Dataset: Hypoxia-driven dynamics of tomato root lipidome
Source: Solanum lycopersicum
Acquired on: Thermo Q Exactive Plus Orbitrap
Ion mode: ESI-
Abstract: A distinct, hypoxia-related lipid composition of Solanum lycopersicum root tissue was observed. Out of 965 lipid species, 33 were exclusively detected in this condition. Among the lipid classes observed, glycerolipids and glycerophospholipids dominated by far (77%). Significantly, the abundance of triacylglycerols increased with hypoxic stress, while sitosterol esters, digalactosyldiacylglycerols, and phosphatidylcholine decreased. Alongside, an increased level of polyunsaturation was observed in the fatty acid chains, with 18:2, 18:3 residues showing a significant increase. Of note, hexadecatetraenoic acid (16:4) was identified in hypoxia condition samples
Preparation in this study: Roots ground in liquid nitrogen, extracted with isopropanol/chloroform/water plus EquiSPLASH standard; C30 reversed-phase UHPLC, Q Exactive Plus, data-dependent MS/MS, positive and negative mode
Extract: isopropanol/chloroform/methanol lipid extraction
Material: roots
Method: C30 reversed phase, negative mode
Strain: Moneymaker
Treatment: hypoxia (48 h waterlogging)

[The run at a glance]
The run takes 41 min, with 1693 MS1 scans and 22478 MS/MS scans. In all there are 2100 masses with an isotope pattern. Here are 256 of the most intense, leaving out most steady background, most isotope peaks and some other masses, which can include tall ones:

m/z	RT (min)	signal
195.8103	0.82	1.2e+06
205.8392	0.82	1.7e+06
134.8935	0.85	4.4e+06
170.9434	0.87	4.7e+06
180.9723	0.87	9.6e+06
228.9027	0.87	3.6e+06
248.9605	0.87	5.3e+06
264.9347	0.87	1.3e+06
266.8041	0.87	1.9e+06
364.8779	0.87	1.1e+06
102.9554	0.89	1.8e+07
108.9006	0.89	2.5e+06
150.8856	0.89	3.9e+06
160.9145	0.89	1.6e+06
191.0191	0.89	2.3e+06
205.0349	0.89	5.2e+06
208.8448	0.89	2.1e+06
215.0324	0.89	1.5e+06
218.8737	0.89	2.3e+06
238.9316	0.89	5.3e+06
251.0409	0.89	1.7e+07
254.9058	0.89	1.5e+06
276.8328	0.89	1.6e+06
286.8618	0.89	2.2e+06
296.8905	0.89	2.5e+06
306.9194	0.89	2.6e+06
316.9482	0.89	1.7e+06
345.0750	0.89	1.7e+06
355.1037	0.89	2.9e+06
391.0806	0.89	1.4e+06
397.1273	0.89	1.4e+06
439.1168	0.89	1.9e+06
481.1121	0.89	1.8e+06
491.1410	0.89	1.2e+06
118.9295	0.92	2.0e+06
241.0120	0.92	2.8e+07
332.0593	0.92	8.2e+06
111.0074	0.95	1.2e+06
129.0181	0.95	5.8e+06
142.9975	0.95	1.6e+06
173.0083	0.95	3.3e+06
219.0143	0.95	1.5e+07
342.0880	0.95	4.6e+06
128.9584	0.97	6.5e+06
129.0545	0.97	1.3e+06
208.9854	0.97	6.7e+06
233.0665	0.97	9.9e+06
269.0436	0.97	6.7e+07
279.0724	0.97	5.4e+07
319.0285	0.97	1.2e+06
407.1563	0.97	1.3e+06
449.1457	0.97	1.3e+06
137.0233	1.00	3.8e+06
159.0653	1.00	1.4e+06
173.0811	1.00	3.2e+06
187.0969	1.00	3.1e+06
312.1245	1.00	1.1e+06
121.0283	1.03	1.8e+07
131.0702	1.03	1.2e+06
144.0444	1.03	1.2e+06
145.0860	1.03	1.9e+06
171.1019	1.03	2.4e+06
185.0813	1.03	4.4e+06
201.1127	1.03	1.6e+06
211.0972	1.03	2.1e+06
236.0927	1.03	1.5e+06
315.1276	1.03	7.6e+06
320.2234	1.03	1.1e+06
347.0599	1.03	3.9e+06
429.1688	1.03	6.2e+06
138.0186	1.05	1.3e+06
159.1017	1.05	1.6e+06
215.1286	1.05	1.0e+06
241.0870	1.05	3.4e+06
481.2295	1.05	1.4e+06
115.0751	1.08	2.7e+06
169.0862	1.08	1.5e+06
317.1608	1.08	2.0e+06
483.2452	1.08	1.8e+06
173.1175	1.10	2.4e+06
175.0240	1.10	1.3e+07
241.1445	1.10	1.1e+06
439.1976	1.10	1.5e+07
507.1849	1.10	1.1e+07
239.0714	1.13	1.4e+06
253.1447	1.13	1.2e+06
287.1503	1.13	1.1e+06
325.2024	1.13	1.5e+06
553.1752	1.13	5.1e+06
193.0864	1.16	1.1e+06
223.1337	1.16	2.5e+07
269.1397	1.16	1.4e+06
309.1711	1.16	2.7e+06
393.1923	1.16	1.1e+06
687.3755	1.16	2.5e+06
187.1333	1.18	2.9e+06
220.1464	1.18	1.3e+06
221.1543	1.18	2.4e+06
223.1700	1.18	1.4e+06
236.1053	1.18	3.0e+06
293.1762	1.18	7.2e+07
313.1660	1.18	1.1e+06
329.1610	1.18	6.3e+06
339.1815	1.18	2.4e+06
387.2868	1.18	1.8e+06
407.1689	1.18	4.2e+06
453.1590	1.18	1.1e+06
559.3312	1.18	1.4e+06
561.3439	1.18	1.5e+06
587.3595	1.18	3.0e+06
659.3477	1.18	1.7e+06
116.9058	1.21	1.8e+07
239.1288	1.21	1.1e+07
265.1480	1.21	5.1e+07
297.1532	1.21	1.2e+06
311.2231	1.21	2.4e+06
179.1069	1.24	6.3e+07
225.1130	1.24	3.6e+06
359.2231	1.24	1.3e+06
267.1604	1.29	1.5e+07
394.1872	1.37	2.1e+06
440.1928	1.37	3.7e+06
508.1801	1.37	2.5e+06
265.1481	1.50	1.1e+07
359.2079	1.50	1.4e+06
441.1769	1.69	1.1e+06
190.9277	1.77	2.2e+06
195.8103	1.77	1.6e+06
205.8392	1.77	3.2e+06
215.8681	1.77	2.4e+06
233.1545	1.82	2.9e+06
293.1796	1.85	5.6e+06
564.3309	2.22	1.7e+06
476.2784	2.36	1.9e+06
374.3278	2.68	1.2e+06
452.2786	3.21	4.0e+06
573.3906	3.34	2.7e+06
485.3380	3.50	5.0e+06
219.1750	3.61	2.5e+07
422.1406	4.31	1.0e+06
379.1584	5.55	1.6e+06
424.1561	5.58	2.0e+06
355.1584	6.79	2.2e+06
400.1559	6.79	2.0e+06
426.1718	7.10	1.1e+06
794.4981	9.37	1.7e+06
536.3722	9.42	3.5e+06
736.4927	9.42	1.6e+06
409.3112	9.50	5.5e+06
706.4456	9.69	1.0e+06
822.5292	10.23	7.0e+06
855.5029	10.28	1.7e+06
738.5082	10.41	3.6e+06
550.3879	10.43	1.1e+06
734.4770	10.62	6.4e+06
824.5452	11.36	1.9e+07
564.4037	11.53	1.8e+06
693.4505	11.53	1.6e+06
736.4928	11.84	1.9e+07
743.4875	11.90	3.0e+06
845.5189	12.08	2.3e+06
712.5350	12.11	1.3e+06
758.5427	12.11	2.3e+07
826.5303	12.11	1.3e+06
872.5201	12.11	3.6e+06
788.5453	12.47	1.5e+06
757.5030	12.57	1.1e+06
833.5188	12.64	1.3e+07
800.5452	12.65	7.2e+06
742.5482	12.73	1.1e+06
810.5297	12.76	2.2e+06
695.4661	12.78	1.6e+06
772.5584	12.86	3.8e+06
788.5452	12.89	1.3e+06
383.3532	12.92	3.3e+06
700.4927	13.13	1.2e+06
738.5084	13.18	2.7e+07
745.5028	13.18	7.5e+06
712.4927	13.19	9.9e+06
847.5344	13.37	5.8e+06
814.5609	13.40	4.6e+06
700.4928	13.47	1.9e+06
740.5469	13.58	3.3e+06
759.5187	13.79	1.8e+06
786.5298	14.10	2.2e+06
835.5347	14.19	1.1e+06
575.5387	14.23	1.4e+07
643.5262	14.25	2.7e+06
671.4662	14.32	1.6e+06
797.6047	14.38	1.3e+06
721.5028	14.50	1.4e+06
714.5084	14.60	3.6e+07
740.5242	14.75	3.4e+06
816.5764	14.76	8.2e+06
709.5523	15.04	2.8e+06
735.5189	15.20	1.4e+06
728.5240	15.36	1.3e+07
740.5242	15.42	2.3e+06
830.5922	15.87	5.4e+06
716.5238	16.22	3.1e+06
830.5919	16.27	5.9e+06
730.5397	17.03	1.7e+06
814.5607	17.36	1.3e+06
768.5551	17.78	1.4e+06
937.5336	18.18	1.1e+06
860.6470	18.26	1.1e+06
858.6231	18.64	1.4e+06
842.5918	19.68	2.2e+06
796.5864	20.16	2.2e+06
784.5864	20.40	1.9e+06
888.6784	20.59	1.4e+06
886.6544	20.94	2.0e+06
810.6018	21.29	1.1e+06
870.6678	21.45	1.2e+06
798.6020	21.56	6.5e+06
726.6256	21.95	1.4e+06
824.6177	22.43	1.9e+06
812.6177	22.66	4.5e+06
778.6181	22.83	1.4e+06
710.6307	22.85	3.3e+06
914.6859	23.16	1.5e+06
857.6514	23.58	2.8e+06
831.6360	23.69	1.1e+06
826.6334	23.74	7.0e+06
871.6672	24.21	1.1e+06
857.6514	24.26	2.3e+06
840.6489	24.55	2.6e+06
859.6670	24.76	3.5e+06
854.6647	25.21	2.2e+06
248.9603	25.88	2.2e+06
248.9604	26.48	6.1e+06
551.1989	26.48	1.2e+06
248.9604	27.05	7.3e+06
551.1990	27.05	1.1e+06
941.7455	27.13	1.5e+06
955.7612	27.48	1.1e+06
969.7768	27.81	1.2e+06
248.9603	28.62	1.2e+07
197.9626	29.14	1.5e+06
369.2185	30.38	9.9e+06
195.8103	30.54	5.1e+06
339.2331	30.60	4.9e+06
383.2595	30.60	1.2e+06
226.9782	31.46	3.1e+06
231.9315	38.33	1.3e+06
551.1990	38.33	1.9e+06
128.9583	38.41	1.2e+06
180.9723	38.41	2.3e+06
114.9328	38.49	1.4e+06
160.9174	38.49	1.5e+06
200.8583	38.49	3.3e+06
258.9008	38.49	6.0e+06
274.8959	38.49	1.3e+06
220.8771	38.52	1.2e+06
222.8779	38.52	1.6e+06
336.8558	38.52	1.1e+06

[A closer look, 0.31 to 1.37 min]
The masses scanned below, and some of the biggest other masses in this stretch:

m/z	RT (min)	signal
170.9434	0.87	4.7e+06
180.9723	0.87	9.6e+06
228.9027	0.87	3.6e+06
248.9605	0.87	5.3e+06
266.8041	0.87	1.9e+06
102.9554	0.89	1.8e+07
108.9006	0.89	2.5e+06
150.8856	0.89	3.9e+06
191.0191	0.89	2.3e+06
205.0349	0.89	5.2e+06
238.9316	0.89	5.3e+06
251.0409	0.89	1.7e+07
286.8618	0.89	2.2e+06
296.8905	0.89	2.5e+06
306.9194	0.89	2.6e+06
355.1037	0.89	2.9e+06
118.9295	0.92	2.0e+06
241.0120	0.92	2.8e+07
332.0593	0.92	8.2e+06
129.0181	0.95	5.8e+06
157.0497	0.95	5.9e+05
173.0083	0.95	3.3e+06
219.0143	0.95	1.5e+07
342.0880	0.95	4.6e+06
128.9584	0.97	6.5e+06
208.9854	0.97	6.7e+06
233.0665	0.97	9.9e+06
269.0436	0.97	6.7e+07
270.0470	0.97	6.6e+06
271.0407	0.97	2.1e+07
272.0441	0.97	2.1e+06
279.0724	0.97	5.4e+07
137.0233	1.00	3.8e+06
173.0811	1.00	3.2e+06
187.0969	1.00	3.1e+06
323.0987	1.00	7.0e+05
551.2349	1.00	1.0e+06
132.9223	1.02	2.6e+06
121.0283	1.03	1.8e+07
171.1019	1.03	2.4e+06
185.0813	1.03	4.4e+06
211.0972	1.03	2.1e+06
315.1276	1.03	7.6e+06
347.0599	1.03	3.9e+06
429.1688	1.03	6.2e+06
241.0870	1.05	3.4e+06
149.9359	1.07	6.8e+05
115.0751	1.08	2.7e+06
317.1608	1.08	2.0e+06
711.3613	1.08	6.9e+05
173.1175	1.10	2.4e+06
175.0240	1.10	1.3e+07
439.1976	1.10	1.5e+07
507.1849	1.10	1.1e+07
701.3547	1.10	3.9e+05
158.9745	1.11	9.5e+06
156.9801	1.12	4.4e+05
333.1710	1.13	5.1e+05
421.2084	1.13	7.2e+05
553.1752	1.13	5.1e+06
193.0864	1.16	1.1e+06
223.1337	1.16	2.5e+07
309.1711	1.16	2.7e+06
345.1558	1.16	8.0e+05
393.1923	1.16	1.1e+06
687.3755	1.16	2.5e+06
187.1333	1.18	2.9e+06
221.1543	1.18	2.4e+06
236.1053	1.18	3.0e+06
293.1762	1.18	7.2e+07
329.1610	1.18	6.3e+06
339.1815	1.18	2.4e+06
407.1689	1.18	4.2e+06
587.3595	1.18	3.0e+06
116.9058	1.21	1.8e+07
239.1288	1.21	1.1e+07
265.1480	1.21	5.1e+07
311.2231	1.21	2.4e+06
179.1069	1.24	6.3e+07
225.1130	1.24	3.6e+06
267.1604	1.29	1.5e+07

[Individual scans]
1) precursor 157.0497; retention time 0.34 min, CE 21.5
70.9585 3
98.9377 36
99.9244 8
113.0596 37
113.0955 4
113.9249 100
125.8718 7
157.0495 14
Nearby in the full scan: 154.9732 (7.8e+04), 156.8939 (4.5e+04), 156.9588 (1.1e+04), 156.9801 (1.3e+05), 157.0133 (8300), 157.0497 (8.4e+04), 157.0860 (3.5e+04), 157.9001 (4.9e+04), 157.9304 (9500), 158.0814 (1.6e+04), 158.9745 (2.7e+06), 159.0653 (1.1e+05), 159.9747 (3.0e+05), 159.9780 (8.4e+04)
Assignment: Likely inorganic or metal-containing ion. The spectrum may be mixed.

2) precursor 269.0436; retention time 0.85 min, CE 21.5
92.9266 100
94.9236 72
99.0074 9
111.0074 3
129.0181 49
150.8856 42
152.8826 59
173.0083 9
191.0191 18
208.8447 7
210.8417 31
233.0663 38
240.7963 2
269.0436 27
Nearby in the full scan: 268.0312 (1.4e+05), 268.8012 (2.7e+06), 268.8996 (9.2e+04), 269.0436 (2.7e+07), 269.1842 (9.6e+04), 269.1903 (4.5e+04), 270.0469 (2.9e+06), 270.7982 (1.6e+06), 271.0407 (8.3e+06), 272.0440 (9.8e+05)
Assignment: Tentative composition C9H14ClO7-. This ion alone may not settle the call. Some main peaks are unassigned, so the spectrum may be mixed.

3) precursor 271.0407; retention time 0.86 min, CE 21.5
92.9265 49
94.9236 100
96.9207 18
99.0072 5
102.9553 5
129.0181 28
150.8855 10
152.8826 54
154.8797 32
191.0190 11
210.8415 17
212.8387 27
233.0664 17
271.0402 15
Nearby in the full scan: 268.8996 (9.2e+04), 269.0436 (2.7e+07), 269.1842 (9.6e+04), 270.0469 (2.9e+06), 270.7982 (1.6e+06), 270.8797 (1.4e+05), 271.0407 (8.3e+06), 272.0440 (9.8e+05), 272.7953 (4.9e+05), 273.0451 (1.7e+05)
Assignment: Likely inorganic or metal-containing ion.

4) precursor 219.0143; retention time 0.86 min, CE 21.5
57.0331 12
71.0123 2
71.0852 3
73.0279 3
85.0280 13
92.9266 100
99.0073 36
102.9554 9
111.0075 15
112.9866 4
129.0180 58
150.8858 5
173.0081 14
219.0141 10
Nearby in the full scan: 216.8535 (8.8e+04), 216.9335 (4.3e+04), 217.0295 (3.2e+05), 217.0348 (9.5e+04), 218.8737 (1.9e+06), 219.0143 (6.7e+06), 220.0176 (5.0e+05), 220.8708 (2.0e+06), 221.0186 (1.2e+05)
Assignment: Tentative composition C7H7O8-. This ion alone may not settle the call.

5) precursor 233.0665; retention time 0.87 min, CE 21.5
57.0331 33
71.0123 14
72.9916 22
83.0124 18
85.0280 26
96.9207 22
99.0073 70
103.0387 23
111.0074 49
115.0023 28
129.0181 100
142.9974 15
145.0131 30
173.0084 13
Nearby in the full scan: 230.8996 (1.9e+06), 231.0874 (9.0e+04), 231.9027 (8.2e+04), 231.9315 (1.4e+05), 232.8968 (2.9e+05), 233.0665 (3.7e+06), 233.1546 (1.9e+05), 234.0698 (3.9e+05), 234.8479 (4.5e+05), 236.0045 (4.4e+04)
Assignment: Appears at about the same time as scan 2, and together they fit one molecule, C9H14O7, as [M+Cl]- there and [M-H]- here. That would make the ion C9H13O7-.

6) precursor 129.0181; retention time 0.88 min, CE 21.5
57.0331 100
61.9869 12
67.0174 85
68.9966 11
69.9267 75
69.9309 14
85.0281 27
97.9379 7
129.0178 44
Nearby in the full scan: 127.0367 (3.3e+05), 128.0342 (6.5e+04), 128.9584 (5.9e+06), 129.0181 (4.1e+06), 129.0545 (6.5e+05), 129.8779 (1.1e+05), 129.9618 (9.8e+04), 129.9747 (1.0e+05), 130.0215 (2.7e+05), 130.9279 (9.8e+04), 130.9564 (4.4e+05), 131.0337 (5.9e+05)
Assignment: Unknown. The spectrum may be mixed.

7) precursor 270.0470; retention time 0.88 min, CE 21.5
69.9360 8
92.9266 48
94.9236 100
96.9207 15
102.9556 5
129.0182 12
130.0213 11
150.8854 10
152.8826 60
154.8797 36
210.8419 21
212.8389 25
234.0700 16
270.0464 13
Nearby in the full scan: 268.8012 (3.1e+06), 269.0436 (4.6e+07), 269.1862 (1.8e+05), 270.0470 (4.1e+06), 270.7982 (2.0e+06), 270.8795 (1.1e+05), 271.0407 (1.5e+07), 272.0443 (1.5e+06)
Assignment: Likely inorganic or metal-containing ion.

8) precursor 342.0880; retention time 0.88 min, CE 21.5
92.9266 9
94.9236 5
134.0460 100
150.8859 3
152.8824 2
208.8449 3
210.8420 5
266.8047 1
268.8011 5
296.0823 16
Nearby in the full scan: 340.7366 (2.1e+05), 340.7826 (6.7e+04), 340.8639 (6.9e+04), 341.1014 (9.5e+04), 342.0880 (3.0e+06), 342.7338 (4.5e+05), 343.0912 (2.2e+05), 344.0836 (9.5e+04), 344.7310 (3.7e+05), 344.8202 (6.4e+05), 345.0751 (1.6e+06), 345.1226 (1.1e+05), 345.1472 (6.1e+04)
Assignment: The ion is C12H16N5O5S-. A better scan would help confirm this.
Peaks:
134.0460 C4H8NO4-
296.0823 C11H14N5O3S-

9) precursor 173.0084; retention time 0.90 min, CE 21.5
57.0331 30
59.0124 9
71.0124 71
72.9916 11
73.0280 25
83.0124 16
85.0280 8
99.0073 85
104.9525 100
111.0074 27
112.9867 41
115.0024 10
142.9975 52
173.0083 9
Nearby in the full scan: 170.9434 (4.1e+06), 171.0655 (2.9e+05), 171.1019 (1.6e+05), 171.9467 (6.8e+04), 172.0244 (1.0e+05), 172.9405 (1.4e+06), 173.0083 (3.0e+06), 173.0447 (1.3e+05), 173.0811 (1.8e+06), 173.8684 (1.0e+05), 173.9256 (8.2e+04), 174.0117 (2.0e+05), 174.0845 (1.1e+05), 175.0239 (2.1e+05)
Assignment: Comes out with scan 5, whose fragments include this mass, so it may be a piece formed before the scan. Without that clue: Losses from the precursor: CH2O to 142.9975, C2H4O2 to 112.9867, C2H2O3 to 99.0073. The spectrum may be mixed.

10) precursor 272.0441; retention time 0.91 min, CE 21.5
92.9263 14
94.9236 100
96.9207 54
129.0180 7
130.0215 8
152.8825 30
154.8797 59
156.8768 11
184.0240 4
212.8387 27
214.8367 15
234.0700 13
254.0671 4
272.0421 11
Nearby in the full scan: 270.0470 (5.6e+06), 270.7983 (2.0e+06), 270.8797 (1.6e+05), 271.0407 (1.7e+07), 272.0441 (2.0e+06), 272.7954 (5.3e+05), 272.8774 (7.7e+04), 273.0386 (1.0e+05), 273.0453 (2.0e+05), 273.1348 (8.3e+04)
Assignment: Likely inorganic or metal-containing ion.

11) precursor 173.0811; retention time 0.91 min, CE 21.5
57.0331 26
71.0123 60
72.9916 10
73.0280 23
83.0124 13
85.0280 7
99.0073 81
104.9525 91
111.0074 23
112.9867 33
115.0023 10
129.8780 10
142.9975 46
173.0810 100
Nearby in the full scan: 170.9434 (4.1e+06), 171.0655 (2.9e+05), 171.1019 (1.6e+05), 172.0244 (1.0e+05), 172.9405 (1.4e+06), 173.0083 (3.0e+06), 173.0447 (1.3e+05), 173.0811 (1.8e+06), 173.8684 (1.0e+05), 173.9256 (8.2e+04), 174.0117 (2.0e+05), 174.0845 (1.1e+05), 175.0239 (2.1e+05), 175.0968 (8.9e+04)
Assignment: Likely inorganic or metal-containing ion. A better scan would help confirm this. The spectrum may be mixed.

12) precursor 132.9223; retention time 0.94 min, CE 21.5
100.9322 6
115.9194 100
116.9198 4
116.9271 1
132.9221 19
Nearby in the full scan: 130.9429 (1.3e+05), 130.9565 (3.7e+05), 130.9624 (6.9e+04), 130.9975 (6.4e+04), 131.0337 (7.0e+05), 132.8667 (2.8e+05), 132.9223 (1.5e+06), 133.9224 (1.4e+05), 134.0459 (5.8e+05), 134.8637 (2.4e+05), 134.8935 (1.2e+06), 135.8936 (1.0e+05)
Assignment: Likely inorganic or metal-containing ion. A better scan would help confirm this.

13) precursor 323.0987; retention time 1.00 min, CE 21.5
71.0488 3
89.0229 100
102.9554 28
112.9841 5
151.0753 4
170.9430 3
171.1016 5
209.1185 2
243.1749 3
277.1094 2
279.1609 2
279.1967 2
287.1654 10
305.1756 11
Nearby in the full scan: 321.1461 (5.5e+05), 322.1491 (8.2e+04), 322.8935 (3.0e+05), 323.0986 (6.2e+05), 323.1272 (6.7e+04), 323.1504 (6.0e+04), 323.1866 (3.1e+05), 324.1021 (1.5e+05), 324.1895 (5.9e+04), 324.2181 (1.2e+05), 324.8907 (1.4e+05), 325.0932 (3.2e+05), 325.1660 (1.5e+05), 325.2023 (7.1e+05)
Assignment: Tentative composition C12H19O10-. The spectrum may be mixed.

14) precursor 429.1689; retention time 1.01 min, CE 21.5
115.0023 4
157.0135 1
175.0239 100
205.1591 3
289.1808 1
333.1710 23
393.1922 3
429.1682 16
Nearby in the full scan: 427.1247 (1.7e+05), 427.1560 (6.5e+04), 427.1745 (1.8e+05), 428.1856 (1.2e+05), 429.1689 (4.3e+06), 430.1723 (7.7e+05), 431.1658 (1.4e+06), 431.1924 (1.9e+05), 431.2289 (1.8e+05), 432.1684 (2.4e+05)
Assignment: Ion C21H30ClO7-, likely [M+Cl]- of C21H30O7; structure open.
Peaks:
175.0239 C6H7O6-
333.1710 C19H25O5-
429.1682 precursor
Candidates for C21H30O7 [M+Cl]-, with the chance of each:
CC(C)(C)c1cc(COC2=C(O)C(=O)OC2C(O)CO)cc(C(C)(C)C)c1O (in silico) (16%)
something else (84%)

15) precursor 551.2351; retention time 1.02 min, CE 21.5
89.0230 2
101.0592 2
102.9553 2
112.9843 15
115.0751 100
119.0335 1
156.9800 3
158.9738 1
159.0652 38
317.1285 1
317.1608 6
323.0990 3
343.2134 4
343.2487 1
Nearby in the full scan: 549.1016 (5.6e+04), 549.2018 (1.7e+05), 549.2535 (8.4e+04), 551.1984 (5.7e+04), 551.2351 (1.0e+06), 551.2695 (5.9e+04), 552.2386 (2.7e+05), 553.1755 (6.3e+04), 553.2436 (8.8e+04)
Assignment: Tentative composition C24H39O14-. This ion alone may not settle the call.

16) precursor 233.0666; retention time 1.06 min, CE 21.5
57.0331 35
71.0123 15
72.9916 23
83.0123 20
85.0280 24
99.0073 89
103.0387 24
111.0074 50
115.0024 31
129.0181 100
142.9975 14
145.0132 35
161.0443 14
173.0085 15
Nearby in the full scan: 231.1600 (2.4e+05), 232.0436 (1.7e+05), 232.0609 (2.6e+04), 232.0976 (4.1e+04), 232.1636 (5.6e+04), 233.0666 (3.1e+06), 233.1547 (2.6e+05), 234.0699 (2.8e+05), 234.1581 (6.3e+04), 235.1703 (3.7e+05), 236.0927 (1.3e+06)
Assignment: This mass peaks at the same time as that of scan 2, and together they fit one molecule, C9H14O7, as [M+Cl]- there and [M-H]- here. So this ion is probably C9H13O7-.

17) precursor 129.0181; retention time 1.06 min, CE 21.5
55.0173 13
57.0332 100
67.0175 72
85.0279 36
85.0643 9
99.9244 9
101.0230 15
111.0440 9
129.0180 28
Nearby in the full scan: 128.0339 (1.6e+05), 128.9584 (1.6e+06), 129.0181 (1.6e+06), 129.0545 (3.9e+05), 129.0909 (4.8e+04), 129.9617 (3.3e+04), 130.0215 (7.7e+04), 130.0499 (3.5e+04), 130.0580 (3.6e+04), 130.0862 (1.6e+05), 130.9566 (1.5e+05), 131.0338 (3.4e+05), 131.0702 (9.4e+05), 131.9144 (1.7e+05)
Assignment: Losses from the precursor: CO2 to 85.0279. The spectrum may be mixed.

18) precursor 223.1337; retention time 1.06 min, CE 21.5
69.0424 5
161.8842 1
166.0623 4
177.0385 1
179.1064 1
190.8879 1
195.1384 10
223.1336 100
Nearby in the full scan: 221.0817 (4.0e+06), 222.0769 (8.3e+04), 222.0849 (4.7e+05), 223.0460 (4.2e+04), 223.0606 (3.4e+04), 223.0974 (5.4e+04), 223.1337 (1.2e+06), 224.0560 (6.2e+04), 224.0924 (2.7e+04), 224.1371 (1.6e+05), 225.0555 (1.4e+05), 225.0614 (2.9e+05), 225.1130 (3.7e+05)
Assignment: Tentative composition C13H19O3-. This ion alone may not settle the call.
Peaks:
195.1384 C12H19O2-
223.1336 precursor

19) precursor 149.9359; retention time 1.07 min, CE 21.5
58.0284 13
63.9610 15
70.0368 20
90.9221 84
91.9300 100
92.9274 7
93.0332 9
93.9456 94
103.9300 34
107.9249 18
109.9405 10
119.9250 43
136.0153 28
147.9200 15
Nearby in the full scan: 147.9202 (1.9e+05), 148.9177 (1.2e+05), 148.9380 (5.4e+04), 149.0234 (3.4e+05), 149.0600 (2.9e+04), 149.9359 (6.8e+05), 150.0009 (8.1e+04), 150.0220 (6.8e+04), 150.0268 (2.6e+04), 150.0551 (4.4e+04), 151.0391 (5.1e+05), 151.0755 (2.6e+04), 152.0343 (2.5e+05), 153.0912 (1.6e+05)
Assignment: Likely inorganic or metal-containing ion.

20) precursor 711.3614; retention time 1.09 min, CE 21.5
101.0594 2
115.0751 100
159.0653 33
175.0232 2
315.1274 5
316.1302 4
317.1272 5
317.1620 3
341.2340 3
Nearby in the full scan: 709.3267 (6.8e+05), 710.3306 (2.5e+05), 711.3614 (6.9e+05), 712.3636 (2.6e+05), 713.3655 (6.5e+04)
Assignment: Ranked ion formulas (unconfirmed): C37H51N4O10- 0.13.

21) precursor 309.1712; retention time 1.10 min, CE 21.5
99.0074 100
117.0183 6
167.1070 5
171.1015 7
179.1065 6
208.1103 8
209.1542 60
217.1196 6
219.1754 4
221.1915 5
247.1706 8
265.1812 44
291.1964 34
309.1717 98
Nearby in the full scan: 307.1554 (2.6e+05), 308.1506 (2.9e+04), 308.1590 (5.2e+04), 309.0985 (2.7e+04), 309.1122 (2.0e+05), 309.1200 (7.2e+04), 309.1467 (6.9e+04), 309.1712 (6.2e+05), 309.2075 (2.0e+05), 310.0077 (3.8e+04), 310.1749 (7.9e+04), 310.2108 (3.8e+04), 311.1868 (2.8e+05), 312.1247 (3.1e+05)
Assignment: The ion is C17H25O5-.

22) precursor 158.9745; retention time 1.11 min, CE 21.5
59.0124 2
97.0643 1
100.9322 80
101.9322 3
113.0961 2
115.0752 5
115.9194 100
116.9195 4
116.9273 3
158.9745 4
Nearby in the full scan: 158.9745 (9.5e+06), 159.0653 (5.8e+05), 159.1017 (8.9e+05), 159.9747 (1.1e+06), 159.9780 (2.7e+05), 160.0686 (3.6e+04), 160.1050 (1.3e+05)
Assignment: Likely inorganic or metal-containing ion.

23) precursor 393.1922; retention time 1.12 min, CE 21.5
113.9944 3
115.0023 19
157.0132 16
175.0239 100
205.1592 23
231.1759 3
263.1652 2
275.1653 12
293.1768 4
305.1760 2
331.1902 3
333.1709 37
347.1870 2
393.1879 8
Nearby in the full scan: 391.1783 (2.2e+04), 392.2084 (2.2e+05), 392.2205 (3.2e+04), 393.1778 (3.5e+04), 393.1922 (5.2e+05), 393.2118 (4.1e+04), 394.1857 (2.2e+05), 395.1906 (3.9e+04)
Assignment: Tentative composition C21H29O7-.
Peaks:
157.0132 C6H5O5-
175.0239 C6H7O6-
205.1592 C14H21O-
275.1653 C17H23O3-
293.1768 C17H25O4-
333.1709 C19H25O5-
393.1879 precursor

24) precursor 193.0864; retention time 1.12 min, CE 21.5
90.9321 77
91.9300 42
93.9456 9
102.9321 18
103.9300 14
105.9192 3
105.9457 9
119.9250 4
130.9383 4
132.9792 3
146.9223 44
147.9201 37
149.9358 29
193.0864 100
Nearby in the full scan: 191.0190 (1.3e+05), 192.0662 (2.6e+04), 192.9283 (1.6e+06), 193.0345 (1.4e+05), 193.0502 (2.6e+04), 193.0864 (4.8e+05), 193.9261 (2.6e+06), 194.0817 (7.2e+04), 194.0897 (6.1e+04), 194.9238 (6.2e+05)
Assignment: Likely inorganic or metal-containing ion. The spectrum may be mixed.

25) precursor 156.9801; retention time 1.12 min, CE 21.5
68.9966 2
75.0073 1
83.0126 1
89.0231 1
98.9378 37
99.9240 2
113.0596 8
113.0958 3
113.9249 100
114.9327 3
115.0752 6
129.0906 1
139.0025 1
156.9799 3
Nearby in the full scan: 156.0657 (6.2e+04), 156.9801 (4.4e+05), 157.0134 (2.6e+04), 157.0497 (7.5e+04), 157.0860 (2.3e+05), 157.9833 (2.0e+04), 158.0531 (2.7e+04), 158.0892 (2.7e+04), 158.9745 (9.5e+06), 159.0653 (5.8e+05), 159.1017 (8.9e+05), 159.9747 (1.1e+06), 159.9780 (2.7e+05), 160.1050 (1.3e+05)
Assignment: Likely inorganic or metal-containing ion.

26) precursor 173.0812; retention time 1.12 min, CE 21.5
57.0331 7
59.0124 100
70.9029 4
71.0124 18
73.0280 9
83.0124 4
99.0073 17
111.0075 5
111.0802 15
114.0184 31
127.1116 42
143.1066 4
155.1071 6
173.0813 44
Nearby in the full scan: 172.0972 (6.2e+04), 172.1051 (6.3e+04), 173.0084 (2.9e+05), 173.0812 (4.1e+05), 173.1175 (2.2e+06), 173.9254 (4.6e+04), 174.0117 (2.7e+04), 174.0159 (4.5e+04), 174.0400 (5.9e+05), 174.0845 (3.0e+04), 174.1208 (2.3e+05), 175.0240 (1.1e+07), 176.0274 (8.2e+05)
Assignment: Likely inorganic or metal-containing ion. A better scan would help confirm this. The spectrum may be mixed.

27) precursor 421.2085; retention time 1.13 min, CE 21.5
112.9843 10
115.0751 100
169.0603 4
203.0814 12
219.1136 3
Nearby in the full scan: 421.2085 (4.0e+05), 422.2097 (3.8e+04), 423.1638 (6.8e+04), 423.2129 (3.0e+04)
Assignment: Tentative composition C19H33O10-.

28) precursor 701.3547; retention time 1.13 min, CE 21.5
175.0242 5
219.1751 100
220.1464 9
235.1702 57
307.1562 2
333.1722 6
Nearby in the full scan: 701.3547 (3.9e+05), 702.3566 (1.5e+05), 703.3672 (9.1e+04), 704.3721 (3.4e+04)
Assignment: Tentative composition C36H52F3O10-. This ion alone may not settle the call.
Peaks:
175.0242 C6H7O6-
219.1751 C15H23O-
235.1702 C15H23O2-

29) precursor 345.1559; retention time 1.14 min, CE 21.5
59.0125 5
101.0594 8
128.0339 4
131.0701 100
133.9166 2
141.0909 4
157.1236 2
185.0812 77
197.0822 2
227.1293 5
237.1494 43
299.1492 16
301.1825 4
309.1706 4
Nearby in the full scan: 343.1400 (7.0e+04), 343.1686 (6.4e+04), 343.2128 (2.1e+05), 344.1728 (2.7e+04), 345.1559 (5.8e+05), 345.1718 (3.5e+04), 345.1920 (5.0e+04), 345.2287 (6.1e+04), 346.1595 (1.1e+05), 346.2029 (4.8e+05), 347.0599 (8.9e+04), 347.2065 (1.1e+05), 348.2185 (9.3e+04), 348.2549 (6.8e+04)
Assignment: Tentative composition C16H25O8-.
Peaks:
185.0812 C9H13O4-
227.1293 C12H19O4-
237.1494 C14H21O3-
299.1492 C15H23O6-

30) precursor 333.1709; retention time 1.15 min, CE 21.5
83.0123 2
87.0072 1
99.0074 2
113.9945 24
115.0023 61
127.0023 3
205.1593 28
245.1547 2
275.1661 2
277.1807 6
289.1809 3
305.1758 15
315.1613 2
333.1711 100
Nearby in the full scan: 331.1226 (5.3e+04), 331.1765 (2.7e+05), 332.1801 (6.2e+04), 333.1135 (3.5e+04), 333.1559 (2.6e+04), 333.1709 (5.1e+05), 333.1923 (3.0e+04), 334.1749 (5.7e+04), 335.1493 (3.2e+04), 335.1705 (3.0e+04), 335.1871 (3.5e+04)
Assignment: Tentative composition C19H25O5-.

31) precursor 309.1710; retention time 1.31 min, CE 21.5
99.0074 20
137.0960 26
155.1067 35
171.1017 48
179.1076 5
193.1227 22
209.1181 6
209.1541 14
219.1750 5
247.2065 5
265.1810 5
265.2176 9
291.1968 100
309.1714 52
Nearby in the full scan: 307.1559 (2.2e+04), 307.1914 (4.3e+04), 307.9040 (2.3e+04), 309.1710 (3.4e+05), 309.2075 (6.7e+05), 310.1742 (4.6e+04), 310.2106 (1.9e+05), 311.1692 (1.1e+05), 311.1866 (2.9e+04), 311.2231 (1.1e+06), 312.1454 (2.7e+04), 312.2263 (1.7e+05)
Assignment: Tentative composition C17H25O5-. This ion alone may not settle the call. The spectrum may be mixed.

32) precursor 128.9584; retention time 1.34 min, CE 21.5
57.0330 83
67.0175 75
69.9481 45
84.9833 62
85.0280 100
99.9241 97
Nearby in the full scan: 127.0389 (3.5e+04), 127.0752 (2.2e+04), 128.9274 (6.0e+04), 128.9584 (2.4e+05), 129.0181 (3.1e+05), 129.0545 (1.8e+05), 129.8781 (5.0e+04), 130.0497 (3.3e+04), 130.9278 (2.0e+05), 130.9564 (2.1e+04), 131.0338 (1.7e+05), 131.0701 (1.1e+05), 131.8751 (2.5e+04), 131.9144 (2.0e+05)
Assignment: Likely inorganic or metal-containing ion. A better scan would help confirm this. The spectrum may be mixed.

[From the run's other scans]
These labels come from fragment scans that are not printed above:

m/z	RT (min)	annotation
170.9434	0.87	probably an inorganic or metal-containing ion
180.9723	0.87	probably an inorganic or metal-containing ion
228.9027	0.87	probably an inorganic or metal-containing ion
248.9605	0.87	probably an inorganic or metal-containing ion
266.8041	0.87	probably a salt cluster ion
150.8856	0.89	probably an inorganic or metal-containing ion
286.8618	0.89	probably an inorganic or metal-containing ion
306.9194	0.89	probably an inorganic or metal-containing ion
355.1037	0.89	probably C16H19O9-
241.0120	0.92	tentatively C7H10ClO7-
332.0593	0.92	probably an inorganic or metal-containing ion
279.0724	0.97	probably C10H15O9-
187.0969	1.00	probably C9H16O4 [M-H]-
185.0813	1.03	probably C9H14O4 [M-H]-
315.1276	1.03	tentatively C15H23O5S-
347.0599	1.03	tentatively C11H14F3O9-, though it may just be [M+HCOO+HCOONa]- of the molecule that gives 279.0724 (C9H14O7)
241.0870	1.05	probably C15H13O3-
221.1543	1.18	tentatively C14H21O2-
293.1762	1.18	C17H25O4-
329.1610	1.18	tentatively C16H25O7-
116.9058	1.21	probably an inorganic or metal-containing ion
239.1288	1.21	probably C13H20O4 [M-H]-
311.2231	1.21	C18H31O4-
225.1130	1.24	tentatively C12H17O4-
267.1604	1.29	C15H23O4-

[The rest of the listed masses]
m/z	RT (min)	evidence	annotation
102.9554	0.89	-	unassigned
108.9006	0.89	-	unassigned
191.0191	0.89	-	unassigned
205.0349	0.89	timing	probably [M-H]- of the molecule that gives 241.0120 (tentatively C7H10O7)
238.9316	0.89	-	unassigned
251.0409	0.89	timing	probably [M+HCOO]- of the molecule that gives 241.0120 (tentatively C7H10O7)
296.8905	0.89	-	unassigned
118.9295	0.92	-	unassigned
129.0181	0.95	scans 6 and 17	unassigned
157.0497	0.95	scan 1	probably an inorganic or metal-containing ion
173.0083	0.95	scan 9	unassigned
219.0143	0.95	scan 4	tentatively C7H7O8-
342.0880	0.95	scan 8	probably C12H16N5O5S-
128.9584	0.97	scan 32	probably an inorganic or metal-containing ion
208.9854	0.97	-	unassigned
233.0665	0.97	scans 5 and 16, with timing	probably [M-H]- of the molecule that gives 279.0724 (C9H14O7)
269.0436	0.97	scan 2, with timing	probably [M+Cl]- of the molecule that gives 279.0724 (C9H14O7)
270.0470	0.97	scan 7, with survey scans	probably an isotope peak of 269.0436
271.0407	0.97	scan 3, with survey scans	probably an isotope peak of 269.0436
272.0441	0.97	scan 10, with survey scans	probably an isotope peak of 269.0436
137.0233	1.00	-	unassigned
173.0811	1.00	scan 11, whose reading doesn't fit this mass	unassigned
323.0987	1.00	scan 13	tentatively C12H19O10- (the spectrum may be mixed)
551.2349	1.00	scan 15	tentatively C24H39O14-
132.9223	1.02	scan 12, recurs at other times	probably an inorganic or metal-containing ion (perhaps background, or a peak's tail)
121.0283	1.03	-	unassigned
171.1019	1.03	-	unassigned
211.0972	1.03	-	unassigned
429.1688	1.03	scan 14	probably C21H30O7 [M+Cl]-
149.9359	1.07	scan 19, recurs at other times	probably an inorganic or metal-containing ion (perhaps background, or a peak's tail)
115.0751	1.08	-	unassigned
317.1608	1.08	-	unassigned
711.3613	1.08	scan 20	unassigned
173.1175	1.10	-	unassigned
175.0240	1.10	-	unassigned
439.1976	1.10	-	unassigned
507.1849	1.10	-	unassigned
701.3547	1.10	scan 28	tentatively C36H52F3O10-
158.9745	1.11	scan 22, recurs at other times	probably an inorganic or metal-containing ion (perhaps background, or a peak's tail)
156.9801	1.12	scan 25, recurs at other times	probably an inorganic or metal-containing ion (perhaps background, or a peak's tail)
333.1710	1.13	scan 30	tentatively C19H25O5-
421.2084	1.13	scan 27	tentatively C19H33O10-
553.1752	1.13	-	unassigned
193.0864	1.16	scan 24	probably an inorganic or metal-containing ion
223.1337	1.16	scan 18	tentatively C13H19O3-
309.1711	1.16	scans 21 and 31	probably C17H25O5-
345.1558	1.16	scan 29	tentatively C16H25O8-
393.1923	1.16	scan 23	tentatively C21H29O7-
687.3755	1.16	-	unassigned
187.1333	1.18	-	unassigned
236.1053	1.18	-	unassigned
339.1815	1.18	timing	probably [M+HCOO]- of the molecule that gives 293.1762 (C17H26O4)
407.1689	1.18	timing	probably [M+CF3COO]- of the molecule that gives 293.1762 (C17H26O4)
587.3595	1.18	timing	probably [2M-H]- of the molecule that gives 293.1762 (C17H26O4)
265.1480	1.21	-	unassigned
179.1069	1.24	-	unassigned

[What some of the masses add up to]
- At 0.92 min, 3 masses probably come from one molecule, C7H10O7: 241.0120 [M+Cl]-, 205.0349 [M-H]- and 251.0409 [M+HCOO]-.
- At 0.97 min, 3 masses probably come from one molecule, C9H14O7: 279.0724 [M+HCOO]-, 233.0665 [M-H]- and 269.0436 [M+Cl]-.
- At 1.18 min, 4 masses probably come from one molecule, C17H26O4: 293.1762 [M-H]-, 339.1815 [M+HCOO]-, 407.1689 [M+CF3COO]- and 587.3595 [2M-H]-.